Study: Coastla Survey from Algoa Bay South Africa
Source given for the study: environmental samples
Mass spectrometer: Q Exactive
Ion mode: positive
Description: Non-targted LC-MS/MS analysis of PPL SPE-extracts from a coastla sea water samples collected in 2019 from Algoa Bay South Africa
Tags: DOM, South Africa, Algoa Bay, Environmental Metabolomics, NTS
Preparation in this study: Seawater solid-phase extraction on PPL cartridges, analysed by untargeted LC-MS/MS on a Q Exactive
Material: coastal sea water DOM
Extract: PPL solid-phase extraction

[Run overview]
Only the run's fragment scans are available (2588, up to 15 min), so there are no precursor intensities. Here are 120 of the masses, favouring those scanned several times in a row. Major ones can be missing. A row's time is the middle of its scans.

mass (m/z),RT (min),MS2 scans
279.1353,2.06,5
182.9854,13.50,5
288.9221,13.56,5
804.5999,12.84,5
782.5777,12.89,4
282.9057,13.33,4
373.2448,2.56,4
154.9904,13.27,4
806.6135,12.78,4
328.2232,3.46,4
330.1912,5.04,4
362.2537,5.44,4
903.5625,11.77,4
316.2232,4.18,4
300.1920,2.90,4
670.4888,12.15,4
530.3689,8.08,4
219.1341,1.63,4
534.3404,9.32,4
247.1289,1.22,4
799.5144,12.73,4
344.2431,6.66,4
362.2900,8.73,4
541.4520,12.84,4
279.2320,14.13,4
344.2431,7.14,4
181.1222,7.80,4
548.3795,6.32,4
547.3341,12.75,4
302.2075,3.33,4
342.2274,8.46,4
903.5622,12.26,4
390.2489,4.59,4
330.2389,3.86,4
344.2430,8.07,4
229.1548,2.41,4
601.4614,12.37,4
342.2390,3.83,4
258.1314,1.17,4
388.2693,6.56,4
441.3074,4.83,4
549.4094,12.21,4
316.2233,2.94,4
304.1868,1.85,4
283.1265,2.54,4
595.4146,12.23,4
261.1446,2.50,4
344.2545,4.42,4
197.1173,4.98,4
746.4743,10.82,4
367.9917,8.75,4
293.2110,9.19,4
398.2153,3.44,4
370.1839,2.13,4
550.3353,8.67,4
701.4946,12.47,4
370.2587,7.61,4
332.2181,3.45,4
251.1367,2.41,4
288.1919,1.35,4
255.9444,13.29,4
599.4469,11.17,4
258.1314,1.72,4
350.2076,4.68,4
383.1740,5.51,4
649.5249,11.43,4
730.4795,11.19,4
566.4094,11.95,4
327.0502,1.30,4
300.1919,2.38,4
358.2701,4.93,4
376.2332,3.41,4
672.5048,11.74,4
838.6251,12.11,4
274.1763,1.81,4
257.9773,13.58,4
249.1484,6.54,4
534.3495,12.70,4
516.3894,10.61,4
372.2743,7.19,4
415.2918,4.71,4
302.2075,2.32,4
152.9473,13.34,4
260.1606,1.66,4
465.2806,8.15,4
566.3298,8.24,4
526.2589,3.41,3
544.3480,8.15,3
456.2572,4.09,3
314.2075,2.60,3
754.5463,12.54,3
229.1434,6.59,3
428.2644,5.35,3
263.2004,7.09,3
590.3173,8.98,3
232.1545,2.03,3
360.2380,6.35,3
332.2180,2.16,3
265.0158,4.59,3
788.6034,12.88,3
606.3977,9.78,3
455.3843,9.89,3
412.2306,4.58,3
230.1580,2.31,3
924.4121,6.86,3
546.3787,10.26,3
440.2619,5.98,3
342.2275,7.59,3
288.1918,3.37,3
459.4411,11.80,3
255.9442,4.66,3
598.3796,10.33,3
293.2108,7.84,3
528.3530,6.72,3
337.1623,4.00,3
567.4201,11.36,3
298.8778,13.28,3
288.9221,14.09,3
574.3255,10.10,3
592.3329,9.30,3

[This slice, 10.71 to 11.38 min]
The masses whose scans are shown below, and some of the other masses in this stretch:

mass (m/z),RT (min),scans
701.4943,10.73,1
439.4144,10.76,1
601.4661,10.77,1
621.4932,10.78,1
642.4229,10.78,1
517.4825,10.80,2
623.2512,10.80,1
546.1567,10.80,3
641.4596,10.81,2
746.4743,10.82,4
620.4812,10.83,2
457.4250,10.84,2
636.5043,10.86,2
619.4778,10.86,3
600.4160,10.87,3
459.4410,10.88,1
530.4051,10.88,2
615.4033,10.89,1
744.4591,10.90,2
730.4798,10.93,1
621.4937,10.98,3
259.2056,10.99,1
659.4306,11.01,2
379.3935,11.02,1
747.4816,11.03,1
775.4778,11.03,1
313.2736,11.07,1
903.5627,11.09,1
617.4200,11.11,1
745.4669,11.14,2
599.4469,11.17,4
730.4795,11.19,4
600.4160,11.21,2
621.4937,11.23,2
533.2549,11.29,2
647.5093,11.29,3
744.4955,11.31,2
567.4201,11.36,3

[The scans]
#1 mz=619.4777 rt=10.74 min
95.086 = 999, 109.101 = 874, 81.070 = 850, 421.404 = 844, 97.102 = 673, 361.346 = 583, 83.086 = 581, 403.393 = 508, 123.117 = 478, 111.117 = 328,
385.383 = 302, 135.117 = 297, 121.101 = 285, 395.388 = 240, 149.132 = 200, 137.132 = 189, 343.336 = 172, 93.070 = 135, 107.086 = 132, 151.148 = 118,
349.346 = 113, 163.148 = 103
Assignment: C34H67O9+; most likely C34H66O9 as [M+H]+. No structure assigned. Confidence 0.94.
Assigned peaks: 421.404 C28H53O2+ | 395.388 C26H51O2+ | 349.346 C24H45O+ | 163.148 C12H19+ | 151.148 C11H19+ | 149.132 C11H17+ | 137.132 C10H17+ | 135.117 C10H15+ | 123.117 C9H15+ | 121.101 C9H13+ | 111.117 C8H15+ | 109.101 C8H13+ | 107.086 C8H11+ | 97.102 C7H13+ | 95.086 C7H11+ | 93.070 C7H9+ | 83.086 C6H11+ | 81.070 C6H9+

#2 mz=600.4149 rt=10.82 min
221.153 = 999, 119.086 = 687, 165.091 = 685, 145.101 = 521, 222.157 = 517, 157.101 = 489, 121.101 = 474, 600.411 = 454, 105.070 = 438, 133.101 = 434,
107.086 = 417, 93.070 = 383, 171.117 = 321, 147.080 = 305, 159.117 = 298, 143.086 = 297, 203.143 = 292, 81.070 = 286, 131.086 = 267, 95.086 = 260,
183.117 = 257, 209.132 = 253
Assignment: Low-mass fragments fit 171.117 C13H15+, 159.117 C12H15+, 157.101 C12H13+, 145.101 C11H13+, 143.086 C11H11+, 133.101 C10H13+, 131.086 C10H11+, 121.101 C9H13+, 119.086 C9H11+, 107.086 C8H11+, 105.070 C8H9+, 95.086 C7H11+, 93.070 C7H9+, 81.070 C6H9+.

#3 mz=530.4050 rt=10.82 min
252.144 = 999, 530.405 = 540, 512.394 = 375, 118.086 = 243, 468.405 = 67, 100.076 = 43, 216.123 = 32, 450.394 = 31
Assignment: The ion is C29H56NO7+. Confidence 1.00.
Assigned peaks: 530.405 precursor | 512.394 C29H54NO6+ (H2O lost) | 468.405 C28H54NO4+ (CH2O3 lost) | 252.144 C10H22NO6+ | 118.086 C5H12NO2+ | 100.076 C5H10NO+
Ranked candidates for C29H55NO7 [M+H]+: CCCCCCCCCC=CCCCCCCCC(=O)OCC(O)COC(OCC[N+](C)(C)C)C(=O)[O-] (0.37) | not listed (0.63)

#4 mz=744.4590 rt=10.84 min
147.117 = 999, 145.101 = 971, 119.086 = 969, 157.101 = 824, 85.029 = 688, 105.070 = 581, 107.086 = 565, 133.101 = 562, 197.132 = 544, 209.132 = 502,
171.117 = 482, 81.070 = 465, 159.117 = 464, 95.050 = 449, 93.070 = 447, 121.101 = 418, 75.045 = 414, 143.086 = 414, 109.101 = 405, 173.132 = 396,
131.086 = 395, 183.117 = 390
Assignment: Low-mass fragments fit 173.132 C13H17+, 171.117 C13H15+, 159.117 C12H15+, 157.101 C12H13+, 147.117 C11H15+, 145.101 C11H13+, 143.086 C11H11+, 133.101 C10H13+, 131.086 C10H11+, 121.101 C9H13+, 119.086 C9H11+, 109.101 C8H13+, 107.086 C8H11+, 105.070 C8H9+, 95.050 C6H7O+, 93.070 C7H9+, 85.029 C4H5O2+, 81.070 C6H9+, 75.045 C3H7O2+. Formula candidates: C42H67NO8P+, score 0.19.

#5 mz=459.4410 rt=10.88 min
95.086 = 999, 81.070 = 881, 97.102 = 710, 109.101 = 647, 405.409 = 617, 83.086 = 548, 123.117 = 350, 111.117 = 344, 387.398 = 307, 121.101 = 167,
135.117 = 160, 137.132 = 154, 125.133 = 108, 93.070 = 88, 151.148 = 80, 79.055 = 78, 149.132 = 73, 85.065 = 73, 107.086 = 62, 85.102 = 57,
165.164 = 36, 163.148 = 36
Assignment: Tentatively octacosane-1,3,25,27-tetrol, CC(O)CC(O)CCCCCCCCCCCCCCCCCCCCCC(O)CCO or a related isomer (C28H58O4, [M+H]+). Confidence 0.51. Likely class: Fatty Acyls.
Assigned peaks: 405.409 C28H53O+ (3 H2O lost) | 387.398 C28H51+ | 151.148 C11H19+ | 149.132 C11H17+ | 137.132 C10H17+ | 135.117 C10H15+ | 125.133 C9H17+ | 123.117 C9H15+ | 121.101 C9H13+ | 111.117 C8H15+ | 109.101 C8H13+ | 107.086 C8H11+ | 97.102 C7H13+ | 95.086 C7H11+ | 93.070 C7H9+ | 85.102 C6H13+ | 85.065 C5H9O+ | 83.086 C6H11+ | 81.070 C6H9+ | 79.055 C6H7+
Ranked candidates for C28H58O4 [M+H]+: octacosane-1,3,25,27-tetrol, CC(O)CC(O)CCCCCCCCCCCCCCCCCCCCCC(O)CCO (0.26) | OCCCC(O)CCCCCCCCCCCCCCCCCCCCCC(O)CCO (in silico) (0.03) | not listed (0.71)

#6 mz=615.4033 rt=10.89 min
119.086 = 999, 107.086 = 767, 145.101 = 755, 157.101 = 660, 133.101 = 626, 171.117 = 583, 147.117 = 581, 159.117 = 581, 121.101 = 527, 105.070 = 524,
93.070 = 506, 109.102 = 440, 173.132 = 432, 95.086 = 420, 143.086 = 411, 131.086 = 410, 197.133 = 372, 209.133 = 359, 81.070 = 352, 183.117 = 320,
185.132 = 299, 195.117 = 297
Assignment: C40H55O5+; most likely C40H54O5 as [M+H]+. No structure assigned. Confidence 0.78. Likely class: Prenol lipids.
Assigned peaks: 209.133 C16H17+ | 197.133 C15H17+ | 195.117 C15H15+ | 185.132 C14H17+ | 183.117 C14H15+ | 173.132 C13H17+ | 171.117 C13H15+ | 159.117 C12H15+ | 157.101 C12H13+ | 147.117 C11H15+ | 145.101 C11H13+ | 143.086 C11H11+ | 133.101 C10H13+ | 131.086 C10H11+ | 121.101 C9H13+ | 119.086 C9H11+ | 109.102 C8H13+ | 107.086 C8H11+ | 105.070 C8H9+ | 95.086 C7H11+ | 93.070 C7H9+ | 81.070 C6H9+

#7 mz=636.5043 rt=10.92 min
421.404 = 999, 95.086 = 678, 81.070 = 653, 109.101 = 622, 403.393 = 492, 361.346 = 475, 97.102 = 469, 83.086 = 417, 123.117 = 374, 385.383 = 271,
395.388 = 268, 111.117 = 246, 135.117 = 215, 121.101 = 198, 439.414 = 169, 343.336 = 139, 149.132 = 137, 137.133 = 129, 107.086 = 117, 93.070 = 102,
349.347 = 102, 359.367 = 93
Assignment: Elutes with scan 1, and together they fit one molecule, C34H66O9, as [M+H]+ there and [M+NH4]+ here. So this ion is probably C34H70NO9+.
Assigned peaks: 439.414 C28H55O3+ | 395.388 C26H51O2+ | 349.347 C24H45O+ | 343.336 C25H43+ | 149.132 C11H17+ | 137.133 C10H17+ | 135.117 C10H15+ | 123.117 C9H15+ | 121.101 C9H13+ | 111.117 C8H15+ | 109.101 C8H13+ | 107.086 C8H11+ | 97.102 C7H13+ | 95.086 C7H11+ | 93.070 C7H9+ | 83.086 C6H11+ | 81.070 C6H9+

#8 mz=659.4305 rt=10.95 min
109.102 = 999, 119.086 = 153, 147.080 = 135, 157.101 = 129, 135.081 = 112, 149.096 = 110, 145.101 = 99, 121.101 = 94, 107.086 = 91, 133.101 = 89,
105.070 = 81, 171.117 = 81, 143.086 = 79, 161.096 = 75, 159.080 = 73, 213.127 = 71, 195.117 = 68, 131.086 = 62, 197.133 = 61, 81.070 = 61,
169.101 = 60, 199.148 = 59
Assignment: C42H58O6, seen as [M+H]+. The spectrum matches Fucoxanthin, CC(=O)OC1CC(C)(C)C(=C=CC(C)=CC=CC(C)=CC=CC=C(C)C=CC=C(C)C(=O)CC23OC2(C)CC(O)CC3(C)C)C(C)(O)C1 (MSI level 2). Class: Prenol lipids.
Assigned peaks: 213.127 C15H17O+ | 199.148 C15H19+ | 197.133 C15H17+ | 195.117 C15H15+ | 171.117 C13H15+ | 169.101 C13H13+ | 161.096 C11H13O+ | 159.080 C11H11O+ | 157.101 C12H13+ | 149.096 C10H13O+ | 147.080 C10H11O+ | 145.101 C11H13+ | 143.086 C11H11+ | 135.081 C9H11O+ | 133.101 C10H13+ | 131.086 C10H11+ | 121.101 C9H13+ | 119.086 C9H11+ | 109.102 C8H13+ | 107.086 C8H11+ | 105.070 C8H9+ | 81.070 C6H9+

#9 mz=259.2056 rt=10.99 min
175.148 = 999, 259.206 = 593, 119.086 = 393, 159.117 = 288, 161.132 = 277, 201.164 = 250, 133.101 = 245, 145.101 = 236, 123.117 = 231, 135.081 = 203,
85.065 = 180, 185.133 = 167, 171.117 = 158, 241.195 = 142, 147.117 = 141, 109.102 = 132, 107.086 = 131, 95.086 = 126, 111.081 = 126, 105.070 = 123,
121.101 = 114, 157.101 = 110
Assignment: The ion is C18H27O+. Confidence 1.00. Likely class: Prenol lipids.
Assigned peaks: 259.206 precursor | 241.195 C18H25+ (H2O lost) | 201.164 C15H21+ (C3H6O lost) | 185.133 C14H17+ (C4H10O lost) | 175.148 C13H19+ (C5H8O lost) | 171.117 C13H15+ (C5H12O lost) | 161.132 C12H17+ (C6H10O lost) | 159.117 C12H15+ | 157.101 C12H13+ | 147.117 C11H15+ | 145.101 C11H13+ | 135.081 C9H11O+ | 133.101 C10H13+ | 123.117 C9H15+ | 121.101 C9H13+ | 119.086 C9H11+ | 111.081 C7H11O+ | 109.102 C8H13+ | 107.086 C8H11+ | 105.070 C8H9+ | 95.086 C7H11+ | 85.065 C5H9O+

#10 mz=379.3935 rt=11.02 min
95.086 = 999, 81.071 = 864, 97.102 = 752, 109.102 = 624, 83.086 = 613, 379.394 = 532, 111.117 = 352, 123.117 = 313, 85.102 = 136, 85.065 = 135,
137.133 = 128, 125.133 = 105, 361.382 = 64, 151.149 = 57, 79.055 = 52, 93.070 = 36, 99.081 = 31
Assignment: The ion is C26H51O+. Confidence 0.98.
Assigned peaks: 379.394 precursor | 361.382 C26H49+ (H2O lost) | 151.149 C11H19+ | 137.133 C10H17+ | 125.133 C9H17+ | 123.117 C9H15+ | 111.117 C8H15+ | 109.102 C8H13+ | 97.102 C7H13+ | 95.086 C7H11+ | 85.102 C6H13+ | 85.065 C5H9O+ | 83.086 C6H11+ | 81.071 C6H9+ | 79.055 C6H7+

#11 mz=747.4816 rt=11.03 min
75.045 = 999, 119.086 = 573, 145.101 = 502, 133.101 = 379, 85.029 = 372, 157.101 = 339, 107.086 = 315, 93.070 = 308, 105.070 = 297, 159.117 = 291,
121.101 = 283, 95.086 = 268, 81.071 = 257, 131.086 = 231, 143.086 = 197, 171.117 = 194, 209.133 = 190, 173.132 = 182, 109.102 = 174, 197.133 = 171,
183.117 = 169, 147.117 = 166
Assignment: Tentative composition C46H67O8+. Confidence 0.59.
Assigned peaks: 209.133 C16H17+ | 197.133 C15H17+ | 183.117 C14H15+ | 173.132 C13H17+ | 171.117 C13H15+ | 159.117 C12H15+ | 157.101 C12H13+ | 147.117 C11H15+ | 145.101 C11H13+ | 143.086 C11H11+ | 133.101 C10H13+ | 131.086 C10H11+ | 121.101 C9H13+ | 119.086 C9H11+ | 109.102 C8H13+ | 107.086 C8H11+ | 105.070 C8H9+ | 95.086 C7H11+ | 93.070 C7H9+ | 85.029 C4H5O2+ | 81.071 C6H9+ | 75.045 C3H7O2+

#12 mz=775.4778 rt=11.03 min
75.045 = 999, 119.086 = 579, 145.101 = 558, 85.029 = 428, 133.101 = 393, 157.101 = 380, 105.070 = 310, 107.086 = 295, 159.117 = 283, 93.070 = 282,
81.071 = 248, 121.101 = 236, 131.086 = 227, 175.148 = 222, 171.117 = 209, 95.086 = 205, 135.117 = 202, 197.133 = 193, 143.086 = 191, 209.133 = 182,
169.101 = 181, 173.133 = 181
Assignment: Low-mass fragments fit 173.133 C13H17+, 171.117 C13H15+, 169.101 C13H13+, 159.117 C12H15+, 157.101 C12H13+, 145.101 C11H13+, 143.086 C11H11+, 135.117 C10H15+, 133.101 C10H13+, 131.086 C10H11+, 121.101 C9H13+, 119.086 C9H11+, 107.086 C8H11+, 105.070 C8H9+, 95.086 C7H11+, 93.070 C7H9+, 85.029 C4H5O2+, 81.071 C6H9+, 75.045 C3H7O2+.

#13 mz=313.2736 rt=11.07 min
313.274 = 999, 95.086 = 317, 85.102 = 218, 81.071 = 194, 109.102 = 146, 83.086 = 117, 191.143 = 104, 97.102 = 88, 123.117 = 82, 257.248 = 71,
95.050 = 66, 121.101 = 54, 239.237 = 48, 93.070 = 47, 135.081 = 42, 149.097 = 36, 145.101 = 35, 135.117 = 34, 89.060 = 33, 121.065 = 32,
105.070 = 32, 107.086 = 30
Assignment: The ion is C19H37O3+. Confidence 1.00.
Assigned peaks: 313.274 precursor | 257.248 C16H33O2+ (C3H4O lost) | 239.237 C16H31O+ (C3H6O2 lost) | 149.097 C10H13O+ | 145.101 C11H13+ | 135.117 C10H15+ | 135.081 C9H11O+ | 123.117 C9H15+ | 121.101 C9H13+ | 121.065 C8H9O+ | 109.102 C8H13+ | 107.086 C8H11+ | 105.070 C8H9+ | 97.102 C7H13+ | 95.086 C7H11+ | 95.050 C6H7O+ | 93.070 C7H9+ | 85.102 C6H13+ | 83.086 C6H11+ | 81.071 C6H9+

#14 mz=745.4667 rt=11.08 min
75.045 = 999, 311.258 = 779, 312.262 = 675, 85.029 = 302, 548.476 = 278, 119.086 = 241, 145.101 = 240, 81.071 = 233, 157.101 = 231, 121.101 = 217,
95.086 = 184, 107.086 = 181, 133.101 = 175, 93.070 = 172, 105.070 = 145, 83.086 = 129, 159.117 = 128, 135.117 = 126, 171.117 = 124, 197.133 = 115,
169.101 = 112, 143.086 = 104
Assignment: Tentative composition C46H65O8+. Confidence 0.76.
Assigned peaks: 311.258 C19H35O3+ | 197.133 C15H17+ | 171.117 C13H15+ | 169.101 C13H13+ | 159.117 C12H15+ | 157.101 C12H13+ | 145.101 C11H13+ | 143.086 C11H11+ | 135.117 C10H15+ | 133.101 C10H13+ | 121.101 C9H13+ | 119.086 C9H11+ | 107.086 C8H11+ | 105.070 C8H9+ | 95.086 C7H11+ | 93.070 C7H9+ | 85.029 C4H5O2+ | 83.086 C6H11+ | 81.071 C6H9+ | 75.045 C3H7O2+

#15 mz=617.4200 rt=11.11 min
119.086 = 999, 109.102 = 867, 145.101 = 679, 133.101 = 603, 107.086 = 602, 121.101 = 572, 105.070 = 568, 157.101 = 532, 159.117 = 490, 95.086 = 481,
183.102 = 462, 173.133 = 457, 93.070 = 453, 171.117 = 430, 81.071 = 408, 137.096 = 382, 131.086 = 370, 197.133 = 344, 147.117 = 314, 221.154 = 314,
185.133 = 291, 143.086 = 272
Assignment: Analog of Nostoxanthin (CC(C=CC=C(C)C=CC1=C(C)CC(O)C(O)C1(C)C)=CC=CC=C(C)C=CC=C(C)C=CC1=C(C)CC(O)C(O)C1(C)C); mass difference +15.9949, +O. (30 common, 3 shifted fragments) Formula C40H56O5, [M+H]+. The scaffold is a hypothesis.
Assigned peaks: 197.133 C15H17+ | 185.133 C14H17+ | 173.133 C13H17+ | 171.117 C13H15+ | 159.117 C12H15+ | 157.101 C12H13+ | 147.117 C11H15+ | 145.101 C11H13+ | 143.086 C11H11+ | 137.096 C9H13O+ | 133.101 C10H13+ | 131.086 C10H11+ | 121.101 C9H13+ | 119.086 C9H11+ | 109.102 C8H13+ | 107.086 C8H11+ | 105.070 C8H9+ | 95.086 C7H11+ | 93.070 C7H9+

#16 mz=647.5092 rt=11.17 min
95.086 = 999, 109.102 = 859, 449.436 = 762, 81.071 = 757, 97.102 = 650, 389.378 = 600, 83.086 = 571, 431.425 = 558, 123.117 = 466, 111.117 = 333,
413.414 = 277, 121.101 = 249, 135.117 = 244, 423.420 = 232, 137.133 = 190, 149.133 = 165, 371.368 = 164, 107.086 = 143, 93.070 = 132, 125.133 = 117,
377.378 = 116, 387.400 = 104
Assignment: C36H71O9+; most likely C36H70O9 as [M+H]+. No structure assigned. Confidence 0.94.
Assigned peaks: 449.436 C30H57O2+ | 423.420 C28H55O2+ | 377.378 C26H49O+ | 149.133 C11H17+ | 137.133 C10H17+ | 135.117 C10H15+ | 125.133 C9H17+ | 123.117 C9H15+ | 121.101 C9H13+ | 111.117 C8H15+ | 109.102 C8H13+ | 107.086 C8H11+ | 97.102 C7H13+ | 95.086 C7H11+ | 93.070 C7H9+ | 83.086 C6H11+ | 81.071 C6H9+
Ranked candidates for C36H70O9 [M+H]+: CC(O)CC(O)CCCCCCCCCCCCCCCCCCCCCCCC(=O)CCOC1OC(CO)C(O)C(O)C1O (0.11) | not listed (0.89)

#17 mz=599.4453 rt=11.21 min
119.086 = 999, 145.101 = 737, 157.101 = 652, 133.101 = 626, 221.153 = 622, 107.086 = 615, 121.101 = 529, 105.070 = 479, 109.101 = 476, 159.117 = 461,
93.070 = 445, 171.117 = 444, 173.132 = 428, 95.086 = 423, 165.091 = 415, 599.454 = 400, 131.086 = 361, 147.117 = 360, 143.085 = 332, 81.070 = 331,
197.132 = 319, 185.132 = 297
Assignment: Formula candidates: C41H59O3+, score 0.76. Top candidate: [M+H]+ of C41H58O3. Assuming C41H59O3+: assigned ions: 197.132 C15H17+, 185.132 C14H17+, 173.132 C13H17+, 171.117 C13H15+, 165.091 C10H13O2+, 159.117 C12H15+, 157.101 C12H13+, 147.117 C11H15+, 145.101 C11H13+, 143.085 C11H11+, 133.101 C10H13+, 131.086 C10H11+, 121.101 C9H13+, 119.086 C9H11+, 109.101 C8H13+, 107.086 C8H11+, 105.070 C8H9+, 95.086 C7H11+, 93.070 C7H9+, 81.070 C6H9+.

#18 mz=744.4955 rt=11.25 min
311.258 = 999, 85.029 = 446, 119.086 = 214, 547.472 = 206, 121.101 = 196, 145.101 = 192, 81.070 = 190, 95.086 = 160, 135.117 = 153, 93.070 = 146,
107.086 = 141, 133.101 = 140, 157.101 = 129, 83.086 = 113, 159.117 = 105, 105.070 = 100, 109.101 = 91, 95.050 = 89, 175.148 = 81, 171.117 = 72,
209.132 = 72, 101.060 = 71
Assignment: Low-mass fragments fit 171.117 C13H15+, 159.117 C12H15+, 157.101 C12H13+, 145.101 C11H13+, 135.117 C10H15+, 133.101 C10H13+, 121.101 C9H13+, 119.086 C9H11+, 109.101 C8H13+, 107.086 C8H11+, 105.070 C8H9+, 101.060 C5H9O2+, 95.086 C7H11+, 95.050 C6H7O+, 93.070 C7H9+, 85.029 C4H5O2+, 83.086 C6H11+, 81.070 C6H9+. Formula candidates: C43H71NO7P+, score 0.42.

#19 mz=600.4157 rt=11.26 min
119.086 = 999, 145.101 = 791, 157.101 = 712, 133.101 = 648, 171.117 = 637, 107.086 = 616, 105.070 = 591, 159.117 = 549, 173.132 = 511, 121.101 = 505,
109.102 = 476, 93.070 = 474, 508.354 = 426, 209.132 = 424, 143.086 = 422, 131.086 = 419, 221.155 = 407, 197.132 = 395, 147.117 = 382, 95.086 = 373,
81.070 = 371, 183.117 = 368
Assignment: Tentative composition C40H55O4+. Confidence 0.90. Likely class: Prenol lipids. What was isolated is the M+1 isotope of that ion.

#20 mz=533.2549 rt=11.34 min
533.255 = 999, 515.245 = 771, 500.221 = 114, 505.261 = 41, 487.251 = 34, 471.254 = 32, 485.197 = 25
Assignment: C33H33N4O3+; most likely C33H32N4O3 as [M+H]+. No structure assigned. Confidence 0.81. Likely class: Tetrapyrroles and derivatives.
Assigned peaks: 533.255 precursor | 515.245 C33H31N4O2+ (H2O lost) | 505.261 C32H33N4O2+ (CO lost) | 500.221 C32H28N4O2+• | 487.251 C32H31N4O+ (CH2O2 lost) | 471.254 C32H31N4+ (CH2O3 lost)

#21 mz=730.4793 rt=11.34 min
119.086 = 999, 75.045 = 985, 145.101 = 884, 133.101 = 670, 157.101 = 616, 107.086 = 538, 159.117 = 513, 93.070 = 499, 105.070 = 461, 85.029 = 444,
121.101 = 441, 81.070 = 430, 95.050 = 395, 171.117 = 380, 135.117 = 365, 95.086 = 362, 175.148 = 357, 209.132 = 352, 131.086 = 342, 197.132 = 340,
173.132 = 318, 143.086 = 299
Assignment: Low-mass fragments fit 173.132 C13H17+, 171.117 C13H15+, 159.117 C12H15+, 157.101 C12H13+, 145.101 C11H13+, 143.086 C11H11+, 135.117 C10H15+, 133.101 C10H13+, 131.086 C10H11+, 121.101 C9H13+, 119.086 C9H11+, 107.086 C8H11+, 105.070 C8H9+, 95.086 C7H11+, 95.050 C6H7O+, 93.070 C7H9+, 85.029 C4H5O2+, 81.070 C6H9+, 75.045 C3H7O2+. Formula candidates: C42H69NO7P+, score 0.25.

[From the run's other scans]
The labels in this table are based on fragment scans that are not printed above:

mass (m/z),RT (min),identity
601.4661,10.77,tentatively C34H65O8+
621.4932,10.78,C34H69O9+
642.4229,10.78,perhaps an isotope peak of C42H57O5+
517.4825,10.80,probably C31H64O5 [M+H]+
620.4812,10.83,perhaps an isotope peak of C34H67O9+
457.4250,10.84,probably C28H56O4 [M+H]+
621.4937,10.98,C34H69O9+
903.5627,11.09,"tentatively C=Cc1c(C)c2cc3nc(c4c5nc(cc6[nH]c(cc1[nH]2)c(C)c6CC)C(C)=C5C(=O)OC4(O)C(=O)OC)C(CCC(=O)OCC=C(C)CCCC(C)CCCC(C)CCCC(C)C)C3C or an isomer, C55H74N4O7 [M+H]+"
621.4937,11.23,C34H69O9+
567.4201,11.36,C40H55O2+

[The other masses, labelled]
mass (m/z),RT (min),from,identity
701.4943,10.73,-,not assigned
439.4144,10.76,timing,probably [M+H-H2O]+ of the molecule that gives 457.4250 (C28H56O4)
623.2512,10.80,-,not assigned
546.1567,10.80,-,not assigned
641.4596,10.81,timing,probably [M+Na]+ of the molecule that gives 619.4778 (C34H66O9)
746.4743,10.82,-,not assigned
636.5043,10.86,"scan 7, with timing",probably [M+NH4]+ of the molecule that gives 619.4778 (C34H66O9)
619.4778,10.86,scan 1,probably C34H66O9 [M+H]+
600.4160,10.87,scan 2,not assigned
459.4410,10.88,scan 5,"tentatively octacosane-1,3,25,27-tetrol or an isomer, C28H58O4 [M+H]+"
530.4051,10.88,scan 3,C29H56NO7+
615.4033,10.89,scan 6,probably C40H54O5 [M+H]+
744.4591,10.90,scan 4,not assigned
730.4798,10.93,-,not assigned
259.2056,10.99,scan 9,C18H27O+
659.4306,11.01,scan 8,"putatively Fucoxanthin, C42H58O6 [M+H]+"
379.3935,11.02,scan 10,C26H51O+
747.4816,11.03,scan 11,tentatively C46H67O8+
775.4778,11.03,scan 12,not assigned
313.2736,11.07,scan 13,C19H37O3+
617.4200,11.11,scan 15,probably C40H56O5 [M+H]+
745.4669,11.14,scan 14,tentatively C46H65O8+
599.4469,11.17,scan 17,not assigned
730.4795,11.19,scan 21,not assigned
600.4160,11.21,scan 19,perhaps an isotope peak of C40H55O4+
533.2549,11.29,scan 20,probably C33H32N4O3 [M+H]+
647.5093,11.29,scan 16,probably C36H70O9 [M+H]+
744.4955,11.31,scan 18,not assigned

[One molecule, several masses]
- At 10.84 min, 2 masses probably come from one molecule, C28H56O4: 457.4250 [M+H]+ and 439.4144 [M+H-H2O]+.
- At 10.86 min, 3 masses probably come from one molecule, C34H66O9: 619.4778 [M+H]+, 641.4596 [M+Na]+ and 636.5043 [M+NH4]+.